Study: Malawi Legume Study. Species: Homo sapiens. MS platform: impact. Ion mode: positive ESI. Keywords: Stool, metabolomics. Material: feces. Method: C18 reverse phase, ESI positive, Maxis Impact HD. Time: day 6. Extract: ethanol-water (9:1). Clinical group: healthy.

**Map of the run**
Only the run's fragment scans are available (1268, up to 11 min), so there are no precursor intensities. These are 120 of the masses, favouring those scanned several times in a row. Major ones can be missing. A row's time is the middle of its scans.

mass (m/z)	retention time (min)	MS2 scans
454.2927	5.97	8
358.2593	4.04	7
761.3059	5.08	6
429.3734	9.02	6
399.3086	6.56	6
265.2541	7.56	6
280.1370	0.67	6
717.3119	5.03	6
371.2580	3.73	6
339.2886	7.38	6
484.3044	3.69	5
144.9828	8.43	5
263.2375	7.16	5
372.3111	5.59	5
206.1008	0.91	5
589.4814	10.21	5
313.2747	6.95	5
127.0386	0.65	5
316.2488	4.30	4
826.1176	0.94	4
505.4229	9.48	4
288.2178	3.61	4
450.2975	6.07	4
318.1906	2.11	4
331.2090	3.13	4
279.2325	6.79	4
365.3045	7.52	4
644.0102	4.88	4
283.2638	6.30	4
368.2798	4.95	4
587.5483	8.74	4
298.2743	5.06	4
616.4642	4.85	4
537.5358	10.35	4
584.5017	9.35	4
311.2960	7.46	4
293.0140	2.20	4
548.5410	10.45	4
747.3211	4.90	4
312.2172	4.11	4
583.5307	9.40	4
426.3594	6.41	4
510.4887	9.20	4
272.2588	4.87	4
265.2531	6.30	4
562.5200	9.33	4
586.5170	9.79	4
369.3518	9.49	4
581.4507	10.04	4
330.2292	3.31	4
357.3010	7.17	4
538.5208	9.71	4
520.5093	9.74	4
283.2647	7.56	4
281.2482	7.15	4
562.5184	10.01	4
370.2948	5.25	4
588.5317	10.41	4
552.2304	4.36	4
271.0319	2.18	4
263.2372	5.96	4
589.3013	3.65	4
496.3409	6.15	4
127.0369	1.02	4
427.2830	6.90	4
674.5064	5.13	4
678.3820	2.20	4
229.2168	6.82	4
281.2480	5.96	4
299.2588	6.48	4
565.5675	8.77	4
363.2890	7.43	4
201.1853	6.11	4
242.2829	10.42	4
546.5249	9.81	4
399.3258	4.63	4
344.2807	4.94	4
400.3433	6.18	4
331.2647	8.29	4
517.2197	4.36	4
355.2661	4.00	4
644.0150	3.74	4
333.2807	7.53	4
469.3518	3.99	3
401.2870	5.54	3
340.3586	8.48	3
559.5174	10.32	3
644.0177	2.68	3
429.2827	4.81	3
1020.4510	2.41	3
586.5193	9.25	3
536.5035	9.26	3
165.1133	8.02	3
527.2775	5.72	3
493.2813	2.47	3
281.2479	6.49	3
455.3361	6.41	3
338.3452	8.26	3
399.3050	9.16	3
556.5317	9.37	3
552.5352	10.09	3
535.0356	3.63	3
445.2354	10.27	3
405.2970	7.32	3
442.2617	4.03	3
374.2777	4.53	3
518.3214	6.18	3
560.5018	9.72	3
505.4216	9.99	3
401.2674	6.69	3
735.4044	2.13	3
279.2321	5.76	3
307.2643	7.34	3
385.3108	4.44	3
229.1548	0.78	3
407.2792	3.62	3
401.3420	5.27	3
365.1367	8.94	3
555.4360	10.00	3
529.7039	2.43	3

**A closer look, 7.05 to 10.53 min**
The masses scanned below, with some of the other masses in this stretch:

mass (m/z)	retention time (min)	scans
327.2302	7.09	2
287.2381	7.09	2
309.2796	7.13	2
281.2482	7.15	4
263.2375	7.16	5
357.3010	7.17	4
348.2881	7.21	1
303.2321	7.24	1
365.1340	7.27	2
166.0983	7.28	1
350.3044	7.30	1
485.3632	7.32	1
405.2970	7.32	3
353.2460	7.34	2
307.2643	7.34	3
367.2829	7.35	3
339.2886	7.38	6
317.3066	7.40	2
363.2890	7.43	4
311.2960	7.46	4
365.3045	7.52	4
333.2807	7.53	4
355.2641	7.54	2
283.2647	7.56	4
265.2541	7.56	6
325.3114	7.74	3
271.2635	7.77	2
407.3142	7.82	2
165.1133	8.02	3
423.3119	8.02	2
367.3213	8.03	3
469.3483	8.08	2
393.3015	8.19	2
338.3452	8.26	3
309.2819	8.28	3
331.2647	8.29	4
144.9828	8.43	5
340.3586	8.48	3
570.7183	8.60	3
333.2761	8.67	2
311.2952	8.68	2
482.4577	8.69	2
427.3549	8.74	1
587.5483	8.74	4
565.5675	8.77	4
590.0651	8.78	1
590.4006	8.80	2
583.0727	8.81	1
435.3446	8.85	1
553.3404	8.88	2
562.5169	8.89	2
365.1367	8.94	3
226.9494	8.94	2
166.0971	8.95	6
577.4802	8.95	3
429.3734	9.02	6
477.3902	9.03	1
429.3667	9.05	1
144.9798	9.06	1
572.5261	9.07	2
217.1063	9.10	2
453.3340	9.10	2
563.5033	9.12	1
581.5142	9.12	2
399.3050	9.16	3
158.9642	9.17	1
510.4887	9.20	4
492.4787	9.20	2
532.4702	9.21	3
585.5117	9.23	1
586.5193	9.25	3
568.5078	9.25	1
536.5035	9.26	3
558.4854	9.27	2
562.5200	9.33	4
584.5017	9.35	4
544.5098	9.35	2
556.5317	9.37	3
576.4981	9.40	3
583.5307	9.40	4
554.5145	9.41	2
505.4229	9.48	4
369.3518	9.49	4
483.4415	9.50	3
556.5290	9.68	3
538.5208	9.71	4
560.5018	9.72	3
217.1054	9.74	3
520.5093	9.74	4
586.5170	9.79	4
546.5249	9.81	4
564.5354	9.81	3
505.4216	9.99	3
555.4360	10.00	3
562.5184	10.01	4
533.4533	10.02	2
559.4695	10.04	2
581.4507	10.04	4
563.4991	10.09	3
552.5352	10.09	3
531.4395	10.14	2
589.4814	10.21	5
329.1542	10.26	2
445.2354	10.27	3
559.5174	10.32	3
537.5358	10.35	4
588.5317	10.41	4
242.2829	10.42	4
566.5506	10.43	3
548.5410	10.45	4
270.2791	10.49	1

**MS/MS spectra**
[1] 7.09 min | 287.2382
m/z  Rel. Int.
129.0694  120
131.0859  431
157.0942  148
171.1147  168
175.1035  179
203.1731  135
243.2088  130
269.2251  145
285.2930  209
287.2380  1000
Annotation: The ion is C20H31O+.

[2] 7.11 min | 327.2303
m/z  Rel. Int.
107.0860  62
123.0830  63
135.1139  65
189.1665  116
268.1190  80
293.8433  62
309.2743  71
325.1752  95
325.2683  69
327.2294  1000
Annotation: Ion formula probably C20H32NaO2+.

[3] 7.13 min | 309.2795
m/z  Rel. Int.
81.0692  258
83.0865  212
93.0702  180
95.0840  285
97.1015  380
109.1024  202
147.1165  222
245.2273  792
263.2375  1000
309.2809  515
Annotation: Tentatively the lipid FA 18:2 ethyl ester (C20H36O2, [M+H]+). Confidence 0.50.
Assigned peaks: 81.0692: C6H9+ | 83.0865: C6H11+ | 93.0702: C7H9+ | 97.1015: C7H13+ | 147.1165: C11H15+ | 245.2273: C18H29+ | 263.2375: C18H31O+ (C2H6O lost) | 309.2809: C20H37O2+ (precursor)

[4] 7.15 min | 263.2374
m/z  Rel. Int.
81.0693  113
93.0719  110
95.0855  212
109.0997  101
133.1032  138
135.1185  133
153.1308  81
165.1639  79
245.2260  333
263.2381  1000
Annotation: The ion is C18H31O+.

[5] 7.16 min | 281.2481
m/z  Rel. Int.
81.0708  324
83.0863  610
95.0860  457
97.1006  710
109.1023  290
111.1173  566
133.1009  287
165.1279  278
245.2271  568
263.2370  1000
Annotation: Likely formula C18H32O2 ([M+H]+, ion C18H33O2+). Confidence 0.84.
Assigned peaks: 81.0708: C6H9+ | 83.0863: C6H11+ (C12H22O2 lost) | 95.0860: C7H11+ (C11H22O2 lost) | 97.1006: C7H13+ (C11H20O2 lost) | 109.1023: C8H13+ (C10H20O2 lost) | 111.1173: C8H15+ (C10H18O2 lost) | 133.1009: C10H13+ | 165.1279: C11H17O+ (C7H16O lost) | 245.2271: C18H29+ (2 H2O lost) | 263.2370: C18H31O+ (H2O lost)

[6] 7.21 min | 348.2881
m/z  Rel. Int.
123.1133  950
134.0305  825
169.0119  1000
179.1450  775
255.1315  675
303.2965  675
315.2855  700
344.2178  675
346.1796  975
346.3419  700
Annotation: Ion formula probably C22H38NO2+. A better scan would help confirm this. Much of the strong signal is not assigned to this ion.

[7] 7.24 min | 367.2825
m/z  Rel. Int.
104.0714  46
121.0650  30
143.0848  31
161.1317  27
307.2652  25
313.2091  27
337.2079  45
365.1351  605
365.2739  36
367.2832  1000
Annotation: The ion is C20H40NaO4+. Another ion of the same compound would help confirm this.

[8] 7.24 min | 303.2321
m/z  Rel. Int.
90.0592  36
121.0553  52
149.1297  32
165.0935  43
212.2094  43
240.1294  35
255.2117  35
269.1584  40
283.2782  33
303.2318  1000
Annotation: Ion formula probably C20H31O2+. A better scan would help confirm this.

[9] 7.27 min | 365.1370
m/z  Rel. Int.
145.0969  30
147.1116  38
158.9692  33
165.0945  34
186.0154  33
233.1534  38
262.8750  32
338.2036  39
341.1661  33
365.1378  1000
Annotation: Ion formula probably C20H22NaO5+. Another ion of the same compound would help confirm this.

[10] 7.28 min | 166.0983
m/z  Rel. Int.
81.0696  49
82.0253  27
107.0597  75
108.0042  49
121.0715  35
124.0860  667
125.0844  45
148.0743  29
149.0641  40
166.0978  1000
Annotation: Ion formula probably C8H12N3O+. A better scan would help confirm this.

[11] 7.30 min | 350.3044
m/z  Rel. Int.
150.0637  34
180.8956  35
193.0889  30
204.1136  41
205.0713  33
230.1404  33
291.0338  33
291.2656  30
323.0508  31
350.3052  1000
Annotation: Ion formula probably C22H40NO2+. A better scan would help confirm this.

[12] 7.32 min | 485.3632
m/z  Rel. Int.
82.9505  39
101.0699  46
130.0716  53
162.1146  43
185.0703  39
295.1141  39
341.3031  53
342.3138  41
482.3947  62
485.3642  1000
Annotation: Ion formula probably C31H49O4+.

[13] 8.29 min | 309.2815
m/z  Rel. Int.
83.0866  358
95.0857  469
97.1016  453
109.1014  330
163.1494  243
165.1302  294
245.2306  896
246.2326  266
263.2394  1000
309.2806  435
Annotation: Losses from the precursor: C2H6O to 263.2394. Fragments with one fitting formula: 109.1014 C8H13+, 97.1016 C7H13+, 95.0857 C7H11+.

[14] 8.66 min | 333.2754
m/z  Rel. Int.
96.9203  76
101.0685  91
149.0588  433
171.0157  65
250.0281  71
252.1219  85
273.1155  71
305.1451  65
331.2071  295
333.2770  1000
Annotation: Ion formula probably C20H38NaO2+. Another ion of the same compound would help confirm this.

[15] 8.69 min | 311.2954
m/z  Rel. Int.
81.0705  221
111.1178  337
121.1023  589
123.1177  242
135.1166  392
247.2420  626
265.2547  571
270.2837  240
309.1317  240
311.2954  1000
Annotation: Probably FA 18:1 ethyl ester, C20H38O2, as [M+H]+.

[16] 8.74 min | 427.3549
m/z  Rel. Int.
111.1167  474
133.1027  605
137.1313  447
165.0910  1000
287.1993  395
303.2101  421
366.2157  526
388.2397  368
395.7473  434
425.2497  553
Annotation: Ion formula probably C29H47O2+. A better scan would help confirm this.

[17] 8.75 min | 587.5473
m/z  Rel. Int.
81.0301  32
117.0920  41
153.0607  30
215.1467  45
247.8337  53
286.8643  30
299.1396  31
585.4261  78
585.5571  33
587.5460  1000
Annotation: Ion formula probably C36H72N2NaO2+. Another ion of the same compound would help confirm this.

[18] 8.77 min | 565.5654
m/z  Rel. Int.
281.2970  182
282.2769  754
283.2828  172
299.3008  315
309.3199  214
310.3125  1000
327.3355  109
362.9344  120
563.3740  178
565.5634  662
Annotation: The ion is C36H73N2O2+. A better scan would help confirm this.

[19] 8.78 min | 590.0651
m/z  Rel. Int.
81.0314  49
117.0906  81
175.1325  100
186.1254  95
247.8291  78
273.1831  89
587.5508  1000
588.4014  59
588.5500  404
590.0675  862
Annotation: Likely inorganic or metal-containing ion. Confidence 0.80.

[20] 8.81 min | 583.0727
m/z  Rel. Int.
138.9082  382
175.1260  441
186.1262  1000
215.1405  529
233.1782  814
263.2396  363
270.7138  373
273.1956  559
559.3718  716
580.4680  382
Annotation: Likely inorganic or metal-containing ion. A better scan would help confirm this. Confidence 0.76.

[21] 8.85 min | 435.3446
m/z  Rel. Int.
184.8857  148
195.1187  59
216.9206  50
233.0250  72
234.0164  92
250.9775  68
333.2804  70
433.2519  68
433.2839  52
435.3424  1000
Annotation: Ion formula probably C25H48NaO4+. Another ion of the same compound would help confirm this.

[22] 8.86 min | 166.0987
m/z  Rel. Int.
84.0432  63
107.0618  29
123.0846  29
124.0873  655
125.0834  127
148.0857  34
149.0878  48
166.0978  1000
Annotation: Ion formula probably C8H12N3O+. A better scan would help confirm this. Confidence 0.80.
Candidates for C8H11N3O [M+H]+, with the chance of each: N-(2,5-dimethylpyrimidin-4-yl)acetamide, CC(=O)Nc1nc(C)ncc1C (in silico): 0.06 | CC(=O)Nc1cnc(C)nc1C (in silico): 0.03 | CC(=O)Nc1nc(C)cnc1C (in silico): 0.03 | none of these: 0.88
Assigned peaks: 124.0873: C6H10N3+ (C2H2O lost) | 166.0978: C8H12N3O+ (precursor)

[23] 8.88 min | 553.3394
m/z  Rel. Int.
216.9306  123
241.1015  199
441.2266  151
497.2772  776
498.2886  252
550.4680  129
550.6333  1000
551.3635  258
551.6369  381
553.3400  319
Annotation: Losses from the precursor: C4H8 to 497.2772.

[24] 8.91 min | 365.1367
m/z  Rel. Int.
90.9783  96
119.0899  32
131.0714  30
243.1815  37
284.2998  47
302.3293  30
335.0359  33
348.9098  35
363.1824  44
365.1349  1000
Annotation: Ion formula probably C20H22NaO5+.

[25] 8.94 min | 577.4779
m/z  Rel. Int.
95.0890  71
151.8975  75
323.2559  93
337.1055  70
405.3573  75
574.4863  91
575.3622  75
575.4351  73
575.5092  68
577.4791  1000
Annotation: Ion formula probably C34H66NaO5+. A better scan would help confirm this.

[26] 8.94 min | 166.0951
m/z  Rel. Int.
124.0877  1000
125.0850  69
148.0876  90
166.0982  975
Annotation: Likely formula C8H11N3O ([M+H]+, ion C8H12N3O+). Confidence 0.87.
Candidates for C8H11N3O [M+H]+, with the chance of each: CC(=O)Nc1ccc(C)c(N)n1 (in silico): 0.08 | CC(=O)Nc1cc(C)cc(N)n1 (in silico): 0.04 | CC(=O)Nc1nc(N)ccc1C (in silico): 0.03 | none of these: 0.85
Assigned peaks: 124.0877: C6H10N3+ (C2H2O lost) | 148.0876: C8H10N3+ (H2O lost) | 166.0982: C8H12N3O+ (precursor)

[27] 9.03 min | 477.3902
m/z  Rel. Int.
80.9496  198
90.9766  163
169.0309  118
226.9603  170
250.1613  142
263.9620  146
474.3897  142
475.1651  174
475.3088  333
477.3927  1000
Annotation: Ion formula probably C28H54NaO4+. Another ion of the same compound would help confirm this. Much of the strong signal is not assigned to this ion.

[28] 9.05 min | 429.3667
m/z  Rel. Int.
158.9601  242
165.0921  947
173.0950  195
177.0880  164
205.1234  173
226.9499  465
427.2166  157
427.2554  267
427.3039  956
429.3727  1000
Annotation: Fragments with one fitting formula: 165.0921 C10H13O2+.

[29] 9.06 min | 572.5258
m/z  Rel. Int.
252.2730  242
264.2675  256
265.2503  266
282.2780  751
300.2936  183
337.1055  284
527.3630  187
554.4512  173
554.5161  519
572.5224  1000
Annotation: Tentatively the lipid Cer 34:0;O4 (C34H69NO5, [M+H]+).

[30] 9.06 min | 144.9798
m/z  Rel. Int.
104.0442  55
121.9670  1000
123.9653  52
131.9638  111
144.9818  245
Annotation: Likely inorganic or metal-containing ion. Confidence 0.80.

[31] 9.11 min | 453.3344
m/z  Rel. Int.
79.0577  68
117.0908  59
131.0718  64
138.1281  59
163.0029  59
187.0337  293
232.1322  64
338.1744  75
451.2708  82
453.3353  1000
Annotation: Ion formula probably C30H45O3+. A better scan would help confirm this.

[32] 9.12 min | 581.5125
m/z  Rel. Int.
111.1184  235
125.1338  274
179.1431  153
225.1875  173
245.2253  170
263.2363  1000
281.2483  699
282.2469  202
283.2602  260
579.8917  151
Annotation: Likely formula C36H68O5 ([M+H]+, ion C36H69O5+). Confidence 0.74.
Assigned peaks: 179.1431: C12H19O+ | 245.2253: C18H29+ | 263.2363: C18H31O+ | 281.2483: C18H33O2+

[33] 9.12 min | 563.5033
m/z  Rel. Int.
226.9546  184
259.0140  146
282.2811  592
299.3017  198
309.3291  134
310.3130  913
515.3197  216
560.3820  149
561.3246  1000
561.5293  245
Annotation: Ion formula probably C36H67O4+. A better scan would help confirm this. Much of the strong signal is not assigned to this ion.

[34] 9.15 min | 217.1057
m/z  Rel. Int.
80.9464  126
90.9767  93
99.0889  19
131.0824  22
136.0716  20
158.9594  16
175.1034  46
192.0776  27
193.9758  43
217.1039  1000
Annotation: Likely inorganic or metal-containing ion. A better scan would help confirm this. Confidence 0.78.

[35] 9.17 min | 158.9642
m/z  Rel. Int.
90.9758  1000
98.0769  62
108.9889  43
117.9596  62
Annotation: Likely salt cluster ion. Confidence 0.80.

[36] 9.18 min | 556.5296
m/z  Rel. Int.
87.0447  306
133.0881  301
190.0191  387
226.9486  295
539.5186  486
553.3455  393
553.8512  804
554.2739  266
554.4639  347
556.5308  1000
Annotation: The ion is C34H70NO4+. A better scan would help confirm this. Much of the strong signal is not assigned to this ion.

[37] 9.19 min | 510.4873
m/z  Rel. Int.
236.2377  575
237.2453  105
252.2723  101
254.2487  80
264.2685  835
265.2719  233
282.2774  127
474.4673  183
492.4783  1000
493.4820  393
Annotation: ceramide; Cer 32:1;O2; C32H63NO3; [M+H]+.
Assigned peaks: 236.2377: C16H30N+ | 254.2487: C16H32NO+ | 264.2685: C18H34N+ | 474.4673: C32H60NO+ (2 H2O lost) | 492.4783: C32H62NO2+ (H2O lost)

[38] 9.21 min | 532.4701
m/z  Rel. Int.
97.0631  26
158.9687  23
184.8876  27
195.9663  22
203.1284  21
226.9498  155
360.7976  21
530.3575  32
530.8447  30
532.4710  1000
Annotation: Elutes with scan 37, and together they fit one molecule, C32H63NO3, as [M+H]+ there and [M+Na]+ here. The ion is then C32H63NNaO3+.

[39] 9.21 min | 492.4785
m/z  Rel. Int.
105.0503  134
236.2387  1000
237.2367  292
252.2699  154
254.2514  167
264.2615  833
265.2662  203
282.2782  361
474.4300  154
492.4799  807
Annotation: Comes out with scan 37, and together they fit one molecule, C32H63NO3, as [M+H]+ there and [M+H-H2O]+ here. Probably Cer 32:1;O2, C32H63NO3, as [M+H-H2O]+. Much of the strong signal is not assigned to this ion.

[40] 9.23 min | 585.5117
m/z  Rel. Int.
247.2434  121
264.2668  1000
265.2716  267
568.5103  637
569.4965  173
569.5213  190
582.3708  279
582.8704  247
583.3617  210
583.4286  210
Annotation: Ion formula probably C35H69O6+. A better scan would help confirm this. Much of the strong signal is not assigned to this ion.

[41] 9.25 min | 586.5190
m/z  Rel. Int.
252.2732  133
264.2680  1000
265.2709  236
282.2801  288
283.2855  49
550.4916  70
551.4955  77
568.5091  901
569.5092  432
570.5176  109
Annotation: Likely formula C38H67NO3 ([M+H]+, ion C38H68NO3+). A better scan would help confirm this. Confidence 0.88.
Assigned peaks: 264.2680: C18H34N+ | 282.2801: C18H36NO+ | 568.5091: C38H66NO2+ (H2O lost)

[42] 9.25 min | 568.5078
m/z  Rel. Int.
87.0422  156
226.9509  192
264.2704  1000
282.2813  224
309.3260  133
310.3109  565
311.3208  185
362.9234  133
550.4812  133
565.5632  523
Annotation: Appears at about the same time as scan 41, and together they fit one molecule, C38H67NO3, as [M+H]+ there and [M+H-H2O]+ here. Going by this scan only: Unassigned.

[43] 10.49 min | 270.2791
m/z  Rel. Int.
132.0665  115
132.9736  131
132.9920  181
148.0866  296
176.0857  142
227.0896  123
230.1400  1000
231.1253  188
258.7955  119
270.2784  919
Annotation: No confident match or formula.

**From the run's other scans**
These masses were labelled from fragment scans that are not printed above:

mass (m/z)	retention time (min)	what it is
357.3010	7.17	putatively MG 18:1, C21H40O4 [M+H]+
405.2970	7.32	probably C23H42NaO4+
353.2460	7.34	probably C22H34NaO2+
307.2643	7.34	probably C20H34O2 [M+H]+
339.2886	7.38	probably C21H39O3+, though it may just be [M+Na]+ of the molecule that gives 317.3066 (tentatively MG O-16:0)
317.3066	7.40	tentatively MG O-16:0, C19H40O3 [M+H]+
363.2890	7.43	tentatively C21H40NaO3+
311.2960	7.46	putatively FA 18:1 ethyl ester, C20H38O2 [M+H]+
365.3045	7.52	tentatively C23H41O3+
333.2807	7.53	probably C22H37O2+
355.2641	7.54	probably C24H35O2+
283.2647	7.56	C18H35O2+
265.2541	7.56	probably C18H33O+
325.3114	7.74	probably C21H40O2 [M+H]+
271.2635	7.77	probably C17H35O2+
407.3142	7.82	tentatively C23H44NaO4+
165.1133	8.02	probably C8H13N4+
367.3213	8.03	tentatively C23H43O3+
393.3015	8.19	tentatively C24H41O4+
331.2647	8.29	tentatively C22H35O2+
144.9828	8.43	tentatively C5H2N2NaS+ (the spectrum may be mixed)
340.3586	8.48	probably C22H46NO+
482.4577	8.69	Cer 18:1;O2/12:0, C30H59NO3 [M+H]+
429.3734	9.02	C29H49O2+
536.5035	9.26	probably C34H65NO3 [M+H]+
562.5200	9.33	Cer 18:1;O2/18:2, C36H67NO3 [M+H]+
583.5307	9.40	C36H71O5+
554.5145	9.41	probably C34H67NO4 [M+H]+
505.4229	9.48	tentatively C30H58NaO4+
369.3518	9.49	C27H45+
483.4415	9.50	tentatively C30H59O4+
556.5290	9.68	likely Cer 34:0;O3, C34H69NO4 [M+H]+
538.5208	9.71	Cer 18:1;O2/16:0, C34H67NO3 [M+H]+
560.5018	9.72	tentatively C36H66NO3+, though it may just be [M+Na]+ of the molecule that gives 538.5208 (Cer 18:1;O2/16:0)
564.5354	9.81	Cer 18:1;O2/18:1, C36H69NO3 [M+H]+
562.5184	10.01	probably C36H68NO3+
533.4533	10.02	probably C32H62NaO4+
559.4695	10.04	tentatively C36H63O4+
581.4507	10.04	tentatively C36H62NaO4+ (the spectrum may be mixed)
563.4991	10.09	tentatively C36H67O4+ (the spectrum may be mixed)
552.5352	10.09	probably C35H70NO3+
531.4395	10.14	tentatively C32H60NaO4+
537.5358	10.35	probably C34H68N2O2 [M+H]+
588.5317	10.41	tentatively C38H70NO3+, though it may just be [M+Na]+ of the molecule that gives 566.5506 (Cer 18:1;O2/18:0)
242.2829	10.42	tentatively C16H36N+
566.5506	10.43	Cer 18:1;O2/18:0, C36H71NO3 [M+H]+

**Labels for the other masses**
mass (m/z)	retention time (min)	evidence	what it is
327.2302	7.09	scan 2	tentatively C20H32NaO2+
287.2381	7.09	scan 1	probably C20H31O+
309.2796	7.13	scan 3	tentatively FA 18:2 ethyl ester, C20H36O2 [M+H]+
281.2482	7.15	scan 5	probably C18H32O2 [M+H]+
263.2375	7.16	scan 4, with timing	probably [M+H-H2O]+ of the molecule that gives 281.2482 (C18H32O2)
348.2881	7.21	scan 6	tentatively C22H38NO2+ (the spectrum may be mixed)
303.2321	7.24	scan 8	tentatively C20H31O2+
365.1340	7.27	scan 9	tentatively C20H22NaO5+
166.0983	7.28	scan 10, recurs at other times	tentatively C8H12N3O+ (perhaps background, or a peak's tail)
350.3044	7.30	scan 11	tentatively C22H40NO2+
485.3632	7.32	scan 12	tentatively C31H49O4+
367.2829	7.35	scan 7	probably C20H40NaO4+
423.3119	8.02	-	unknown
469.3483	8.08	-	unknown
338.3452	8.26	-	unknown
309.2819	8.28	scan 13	unknown
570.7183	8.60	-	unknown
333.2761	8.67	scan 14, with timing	probably [M+Na]+ of the molecule that gives 311.2952 (likely FA 18:1 ethyl ester)
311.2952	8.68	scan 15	likely FA 18:1 ethyl ester, C20H38O2 [M+H]+
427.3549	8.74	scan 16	tentatively C29H47O2+
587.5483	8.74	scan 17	tentatively C36H72N2NaO2+
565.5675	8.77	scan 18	probably C36H73N2O2+
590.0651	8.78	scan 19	probably an inorganic or metal-containing ion
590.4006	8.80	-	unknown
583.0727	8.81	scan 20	probably an inorganic or metal-containing ion
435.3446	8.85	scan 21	tentatively C25H48NaO4+
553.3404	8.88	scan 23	unknown
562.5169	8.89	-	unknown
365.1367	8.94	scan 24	tentatively C20H22NaO5+
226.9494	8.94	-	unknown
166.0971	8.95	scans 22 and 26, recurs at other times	probably C8H11N3O [M+H]+ (perhaps background, or a peak's tail)
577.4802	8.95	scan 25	tentatively C34H66NaO5+
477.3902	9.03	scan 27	tentatively C28H54NaO4+ (the spectrum may be mixed)
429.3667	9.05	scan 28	unknown
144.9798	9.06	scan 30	probably an inorganic or metal-containing ion
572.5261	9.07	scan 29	tentatively Cer 34:0;O4, C34H69NO5 [M+H]+
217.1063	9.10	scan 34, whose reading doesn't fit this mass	unknown
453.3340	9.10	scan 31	tentatively C30H45O3+
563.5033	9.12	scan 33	tentatively C36H67O4+ (the spectrum may be mixed)
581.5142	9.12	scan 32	probably C36H68O5 [M+H]+
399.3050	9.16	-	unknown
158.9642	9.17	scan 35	probably a salt cluster ion
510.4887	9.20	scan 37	Cer 32:1;O2, C32H63NO3 [M+H]+
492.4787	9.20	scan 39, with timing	probably [M+H-H2O]+ of the molecule that gives 510.4887 (Cer 32:1;O2)
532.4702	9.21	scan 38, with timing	probably [M+Na]+ of the molecule that gives 510.4887 (Cer 32:1;O2)
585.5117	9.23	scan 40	tentatively C35H69O6+ (the spectrum may be mixed)
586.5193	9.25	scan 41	probably C38H67NO3 [M+H]+
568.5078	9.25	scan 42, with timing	probably [M+H-H2O]+ of the molecule that gives 586.5193 (C38H67NO3)
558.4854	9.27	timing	probably [M+Na]+ of the molecule that gives 536.5035 (C34H65NO3)
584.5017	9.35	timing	probably [M+Na]+ of the molecule that gives 562.5200 (Cer 18:1;O2/18:2)
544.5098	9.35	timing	probably [M+H-H2O]+ of the molecule that gives 562.5200 (Cer 18:1;O2/18:2)
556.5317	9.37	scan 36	probably C34H70NO4+ (the spectrum may be mixed)
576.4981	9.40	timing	probably [M+Na]+ of the molecule that gives 554.5145 (C34H67NO4)
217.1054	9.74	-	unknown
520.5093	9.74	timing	probably [M+H-H2O]+ of the molecule that gives 538.5208 (Cer 18:1;O2/16:0)
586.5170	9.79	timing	probably [M+Na]+ of the molecule that gives 564.5354 (Cer 18:1;O2/18:1)
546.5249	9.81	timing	probably [M+H-H2O]+ of the molecule that gives 564.5354 (Cer 18:1;O2/18:1)
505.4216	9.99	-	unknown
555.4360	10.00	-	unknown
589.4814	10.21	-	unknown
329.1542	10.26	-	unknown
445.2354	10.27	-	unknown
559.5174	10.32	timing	probably [M+Na]+ of the molecule that gives 537.5358 (C34H68N2O2)
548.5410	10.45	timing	probably [M+H-H2O]+ of the molecule that gives 566.5506 (Cer 18:1;O2/18:0)
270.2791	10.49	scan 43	unknown

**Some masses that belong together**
- At 7.15 min, 2 masses probably come from one molecule, C18H32O2: 281.2482 [M+H]+ and 263.2375 [M+H-H2O]+.
- At 8.68 min, 2 masses probably come from one molecule, likely FA 18:1 ethyl ester (C20H38O2): 311.2952 [M+H]+ and 333.2761 [M+Na]+.
- At 9.20 min, 3 masses probably come from one molecule, Cer 32:1;O2 (C32H63NO3): 510.4887 [M+H]+, 532.4702 [M+Na]+ and 492.4787 [M+H-H2O]+.
- At 9.25 min, 2 masses probably come from one molecule, C38H67NO3: 586.5193 [M+H]+ and 568.5078 [M+H-H2O]+.
- At 9.26 min, 2 masses probably come from one molecule, C34H65NO3: 536.5035 [M+H]+ and 558.4854 [M+Na]+.
- At 9.33 min, 3 masses probably come from one molecule, Cer 18:1;O2/18:2 (C36H67NO3): 562.5200 [M+H]+, 584.5017 [M+Na]+ and 544.5098 [M+H-H2O]+.
- At 9.41 min, 2 masses probably come from one molecule, C34H67NO4: 554.5145 [M+H]+ and 576.4981 [M+Na]+.
- At 9.71 min, 2 masses probably come from one molecule, Cer 18:1;O2/16:0 (C34H67NO3): 538.5208 [M+H]+ and 520.5093 [M+H-H2O]+.
- At 9.81 min, 3 masses probably come from one molecule, Cer 18:1;O2/18:1 (C36H69NO3): 564.5354 [M+H]+, 586.5170 [M+Na]+ and 546.5249 [M+H-H2O]+.
- At 10.35 min, 2 masses probably come from one molecule, C34H68N2O2: 537.5358 [M+H]+ and 559.5174 [M+Na]+.
- At 10.43 min, 2 masses probably come from one molecule, Cer 18:1;O2/18:0 (C36H71NO3): 566.5506 [M+H]+ and 548.5410 [M+H-H2O]+.